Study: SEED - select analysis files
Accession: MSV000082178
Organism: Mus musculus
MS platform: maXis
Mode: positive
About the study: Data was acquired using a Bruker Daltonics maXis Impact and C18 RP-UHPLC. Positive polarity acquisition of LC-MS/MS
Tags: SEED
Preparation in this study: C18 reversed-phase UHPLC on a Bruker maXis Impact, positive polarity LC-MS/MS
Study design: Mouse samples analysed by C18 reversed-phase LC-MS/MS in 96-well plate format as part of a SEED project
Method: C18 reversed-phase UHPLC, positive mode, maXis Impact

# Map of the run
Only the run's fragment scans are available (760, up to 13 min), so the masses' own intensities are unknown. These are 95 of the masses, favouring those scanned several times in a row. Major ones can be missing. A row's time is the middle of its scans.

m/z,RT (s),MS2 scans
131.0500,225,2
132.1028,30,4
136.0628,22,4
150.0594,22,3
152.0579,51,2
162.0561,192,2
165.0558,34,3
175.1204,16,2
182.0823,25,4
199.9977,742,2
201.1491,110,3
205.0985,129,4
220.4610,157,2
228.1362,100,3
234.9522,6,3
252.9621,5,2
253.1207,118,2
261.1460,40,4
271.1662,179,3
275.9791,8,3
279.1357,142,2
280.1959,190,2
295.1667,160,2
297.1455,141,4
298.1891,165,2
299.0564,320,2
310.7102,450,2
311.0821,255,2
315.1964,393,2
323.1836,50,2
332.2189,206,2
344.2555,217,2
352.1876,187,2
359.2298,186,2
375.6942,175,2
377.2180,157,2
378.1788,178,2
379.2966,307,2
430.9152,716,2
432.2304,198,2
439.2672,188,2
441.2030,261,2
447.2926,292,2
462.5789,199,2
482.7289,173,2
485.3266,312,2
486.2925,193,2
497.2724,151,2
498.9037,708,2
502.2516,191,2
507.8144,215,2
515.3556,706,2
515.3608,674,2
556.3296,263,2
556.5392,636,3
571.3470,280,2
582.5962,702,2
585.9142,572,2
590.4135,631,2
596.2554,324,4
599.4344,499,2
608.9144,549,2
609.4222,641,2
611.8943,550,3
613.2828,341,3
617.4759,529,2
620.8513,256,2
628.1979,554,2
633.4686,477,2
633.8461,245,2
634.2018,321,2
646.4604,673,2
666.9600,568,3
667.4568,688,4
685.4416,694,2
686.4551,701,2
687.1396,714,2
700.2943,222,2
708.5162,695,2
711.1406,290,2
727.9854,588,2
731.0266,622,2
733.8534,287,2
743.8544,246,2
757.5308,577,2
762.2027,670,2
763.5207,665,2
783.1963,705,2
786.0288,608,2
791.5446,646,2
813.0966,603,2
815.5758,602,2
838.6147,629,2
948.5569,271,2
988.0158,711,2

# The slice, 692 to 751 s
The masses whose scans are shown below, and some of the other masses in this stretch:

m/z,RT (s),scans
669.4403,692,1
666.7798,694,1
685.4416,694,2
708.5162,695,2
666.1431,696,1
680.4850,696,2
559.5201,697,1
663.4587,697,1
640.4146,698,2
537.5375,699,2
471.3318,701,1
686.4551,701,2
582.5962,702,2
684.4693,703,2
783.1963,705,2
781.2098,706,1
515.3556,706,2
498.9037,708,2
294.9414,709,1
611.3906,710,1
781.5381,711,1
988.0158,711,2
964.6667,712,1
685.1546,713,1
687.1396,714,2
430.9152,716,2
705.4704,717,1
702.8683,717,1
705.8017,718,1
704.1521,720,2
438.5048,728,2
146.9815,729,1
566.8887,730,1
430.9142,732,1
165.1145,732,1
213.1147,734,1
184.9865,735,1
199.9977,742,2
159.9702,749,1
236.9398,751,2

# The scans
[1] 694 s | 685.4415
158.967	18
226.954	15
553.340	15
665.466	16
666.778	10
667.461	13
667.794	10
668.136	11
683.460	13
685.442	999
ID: Tentative composition C42H63NaO4P+. This ion alone may not settle the call.

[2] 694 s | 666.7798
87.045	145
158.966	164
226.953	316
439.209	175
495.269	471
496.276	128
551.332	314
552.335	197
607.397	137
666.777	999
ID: By mass alone: 87.045 C4H7O2+.

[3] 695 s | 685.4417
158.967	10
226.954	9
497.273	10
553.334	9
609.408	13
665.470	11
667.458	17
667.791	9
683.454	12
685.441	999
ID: Tentative composition C42H63NaO4P+. This ion alone may not settle the call.

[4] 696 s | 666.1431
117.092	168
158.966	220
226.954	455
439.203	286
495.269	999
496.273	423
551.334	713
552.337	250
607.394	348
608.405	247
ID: By mass alone: 117.092 C6H13O2+.

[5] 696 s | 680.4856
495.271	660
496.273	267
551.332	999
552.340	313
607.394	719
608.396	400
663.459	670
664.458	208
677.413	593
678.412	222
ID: Likely Tris(2,4-di-tert-butylphenyl)phosphate, CC(C)(C)c1ccc(OP(=O)(Oc2ccc(C(C)(C)C)cc2C(C)(C)C)Oc2ccc(C(C)(C)C)cc2C(C)(C)C)c(C(C)(C)C)c1 or a close isomer (C42H63O4P, [M+NH4]+). Estimated probability 0.83. Likely class: Organic phosphoric acids and derivatives.
Possible structures for C42H63O4P [M+NH4]+ (probability): Tris(2,4-di-tert-butylphenyl)phosphate, CC(C)(C)c1ccc(OP(=O)(Oc2ccc(C(C)(C)C)cc2C(C)(C)C)Oc2ccc(C(C)(C)C)cc2C(C)(C)C)c(C(C)(C)C)c1, p=41% | not listed, p=59%
Peak formulas, by exact mass: 663.459: C42H64O4P+ loss of NH3 | 607.394: C38H56O4P+ loss of C4H11N | 552.340: C34H49O4P+• | 551.332: C34H48O4P+ loss of C8H19N | 495.271: C30H40O4P+ loss of C12H27N

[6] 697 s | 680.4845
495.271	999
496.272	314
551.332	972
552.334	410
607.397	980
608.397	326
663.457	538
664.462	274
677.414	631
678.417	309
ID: [M+NH4]+ of C42H63O4P; best candidate, uncertain: Tris(2,4-di-tert-butylphenyl)phosphate, CC(C)(C)c1ccc(OP(=O)(Oc2ccc(C(C)(C)C)cc2C(C)(C)C)Oc2ccc(C(C)(C)C)cc2C(C)(C)C)c(C(C)(C)C)c1. Estimated probability 0.66. Likely class: Organic phosphoric acids and derivatives.
Possible structures for C42H63O4P [M+NH4]+ (probability): Tris(2,4-di-tert-butylphenyl)phosphate, CC(C)(C)c1ccc(OP(=O)(Oc2ccc(C(C)(C)C)cc2C(C)(C)C)Oc2ccc(C(C)(C)C)cc2C(C)(C)C)c(C(C)(C)C)c1, p=66% | not listed, p=34%
Peak formulas, by exact mass: 664.462: C42H65O4P+• | 663.457: C42H64O4P+ loss of NH3 | 607.397: C38H56O4P+ loss of C4H11N | 551.332: C34H48O4P+ loss of C8H19N | 495.271: C30H40O4P+ loss of C12H27N

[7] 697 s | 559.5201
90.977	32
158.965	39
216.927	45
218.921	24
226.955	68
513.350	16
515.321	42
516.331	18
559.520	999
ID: Ion formula C34H68N2NaO2+; adduct and structure open. This ion alone may not settle the call.

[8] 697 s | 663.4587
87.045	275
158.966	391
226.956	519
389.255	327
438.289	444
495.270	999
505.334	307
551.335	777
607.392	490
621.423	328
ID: Comes out with scan 5, and the two masses fit one molecule, C42H63O4P, as [M+NH4]+ there and [M+H]+ here. The ion is then C42H64O4P+.

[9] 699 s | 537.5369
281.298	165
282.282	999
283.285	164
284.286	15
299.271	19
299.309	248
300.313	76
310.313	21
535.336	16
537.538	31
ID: Tentatively N-[2-(hexadecanoylamino)ethyl]hexadecanamide, CCCCCCCCCCCCCCCC(=O)NCCNC(=O)CCCCCCCCCCCCCCC or a related isomer (C34H68N2O2, [M+H]+). Estimated probability 0.68. Likely class: Fatty Acyls.
Peak formulas, by exact mass: 537.538: precursor | 299.309: C18H39N2O+ | 282.282: C18H36NO+ | 281.298: C18H37N2+

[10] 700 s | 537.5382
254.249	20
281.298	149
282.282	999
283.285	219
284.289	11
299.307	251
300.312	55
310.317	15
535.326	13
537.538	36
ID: Tentatively N-[2-(hexadecanoylamino)ethyl]hexadecanamide, CCCCCCCCCCCCCCCC(=O)NCCNC(=O)CCCCCCCCCCCCCCC or a related isomer (C34H68N2O2, [M+H]+). Estimated probability 0.68. Likely class: Fatty Acyls.
Peak formulas, by exact mass: 537.538: precursor | 299.307: C18H39N2O+ | 282.282: C18H36NO+ | 281.298: C18H37N2+

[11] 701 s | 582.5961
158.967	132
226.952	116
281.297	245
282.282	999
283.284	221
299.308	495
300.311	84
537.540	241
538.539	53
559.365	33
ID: Likely N-[2-(hexadecanoylamino)ethyl]octadecanamide, CCCCCCCCCCCCCCCCCC(=O)NCCNC(=O)CCCCCCCCCCCCCCC or a close isomer (C36H72N2O2, [M+NH4]+). Estimated probability 0.72.
Peak formulas, by exact mass: 537.540: C34H69N2O2+ loss of C2H7N | 299.308: C18H39N2O+ | 282.282: C18H36NO+ | 281.297: C18H37N2+

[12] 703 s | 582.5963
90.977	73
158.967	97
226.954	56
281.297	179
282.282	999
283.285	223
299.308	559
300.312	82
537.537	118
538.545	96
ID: Likely N-[2-(hexadecanoylamino)ethyl]octadecanamide, CCCCCCCCCCCCCCCCCC(=O)NCCNC(=O)CCCCCCCCCCCCCCC or a close isomer (C36H72N2O2, [M+NH4]+). Estimated probability 0.72.
Peak formulas, by exact mass: 537.537: C34H69N2O2+ loss of C2H7N | 299.308: C18H39N2O+ | 282.282: C18H36NO+ | 281.297: C18H37N2+

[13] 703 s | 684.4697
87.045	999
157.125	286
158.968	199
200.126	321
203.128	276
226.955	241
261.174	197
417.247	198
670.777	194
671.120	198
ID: By mass alone: 87.045 C4H7O2+.

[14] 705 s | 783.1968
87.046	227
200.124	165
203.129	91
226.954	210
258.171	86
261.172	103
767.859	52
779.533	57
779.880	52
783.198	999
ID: By mass alone: 87.046 C4H7O2+.

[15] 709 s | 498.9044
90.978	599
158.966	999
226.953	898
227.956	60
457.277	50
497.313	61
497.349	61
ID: Reads as salt cluster ion. Estimated probability 0.96.

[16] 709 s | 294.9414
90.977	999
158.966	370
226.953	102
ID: Reads as salt cluster ion. Estimated probability 0.80.

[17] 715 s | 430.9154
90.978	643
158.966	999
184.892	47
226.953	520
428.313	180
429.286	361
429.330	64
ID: Reads as salt cluster ion. Estimated probability 0.84.

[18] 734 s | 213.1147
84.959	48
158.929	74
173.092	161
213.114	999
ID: Tentative composition C12H13N4+. This scan alone may not settle the call.

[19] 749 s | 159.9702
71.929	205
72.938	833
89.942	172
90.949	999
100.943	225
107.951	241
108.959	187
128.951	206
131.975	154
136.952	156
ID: Reads as inorganic or metal-containing ion. Estimated probability 0.80.

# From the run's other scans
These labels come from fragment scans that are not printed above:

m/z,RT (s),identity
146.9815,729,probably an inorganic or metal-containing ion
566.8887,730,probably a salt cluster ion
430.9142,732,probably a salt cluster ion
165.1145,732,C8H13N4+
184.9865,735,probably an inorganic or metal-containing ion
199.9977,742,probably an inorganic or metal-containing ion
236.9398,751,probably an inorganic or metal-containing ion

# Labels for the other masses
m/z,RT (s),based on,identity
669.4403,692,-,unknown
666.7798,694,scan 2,unknown
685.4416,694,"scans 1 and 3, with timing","probably [M+Na]+ of the molecule that gives 680.4850 (likely Tris(2,4-di-tert-butylphenyl)phosphate or an isomer), usually a lab contaminant"
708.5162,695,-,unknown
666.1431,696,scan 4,unknown
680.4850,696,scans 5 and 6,"likely Tris(2,4-di-tert-butylphenyl)phosphate or an isomer, C42H63O4P [M+NH4]+, usually a lab contaminant"
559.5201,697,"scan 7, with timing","probably [M+Na]+ of the molecule that gives 537.5375 (tentatively N-[2-(hexadecanoylamino)ethyl]hexadecanamide or an isomer), usually a lab contaminant"
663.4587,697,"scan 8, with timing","probably [M+H]+ of the molecule that gives 680.4850 (likely Tris(2,4-di-tert-butylphenyl)phosphate or an isomer), usually a lab contaminant"
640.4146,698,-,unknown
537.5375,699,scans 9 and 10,"tentatively N-[2-(hexadecanoylamino)ethyl]hexadecanamide or an isomer, C34H68N2O2 [M+H]+, usually a lab contaminant"
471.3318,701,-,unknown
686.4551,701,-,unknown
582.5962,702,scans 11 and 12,"likely N-[2-(hexadecanoylamino)ethyl]octadecanamide or an isomer, C36H72N2O2 [M+NH4]+, usually a lab contaminant"
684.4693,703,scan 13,unknown
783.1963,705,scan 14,unknown
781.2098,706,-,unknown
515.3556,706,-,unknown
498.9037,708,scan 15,probably a salt cluster ion
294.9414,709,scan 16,probably a salt cluster ion
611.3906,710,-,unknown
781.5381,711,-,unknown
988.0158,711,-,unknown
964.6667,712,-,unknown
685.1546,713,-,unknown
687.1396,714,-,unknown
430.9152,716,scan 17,probably a salt cluster ion
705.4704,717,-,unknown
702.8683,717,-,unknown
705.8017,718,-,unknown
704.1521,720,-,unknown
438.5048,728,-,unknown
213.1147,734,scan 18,tentatively C12H13N4+
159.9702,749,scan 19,probably an inorganic or metal-containing ion

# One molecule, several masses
- At 696 s, 3 masses probably come from one molecule, likely Tris(2,4-di-tert-butylphenyl)phosphate or an isomer (C42H63O4P), usually a lab contaminant: 680.4850 [M+NH4]+, 663.4587 [M+H]+ and 685.4416 [M+Na]+.
- At 699 s, 2 masses probably come from one molecule, tentatively N-[2-(hexadecanoylamino)ethyl]hexadecanamide or an isomer (C34H68N2O2), usually a lab contaminant: 537.5375 [M+H]+ and 559.5201 [M+Na]+.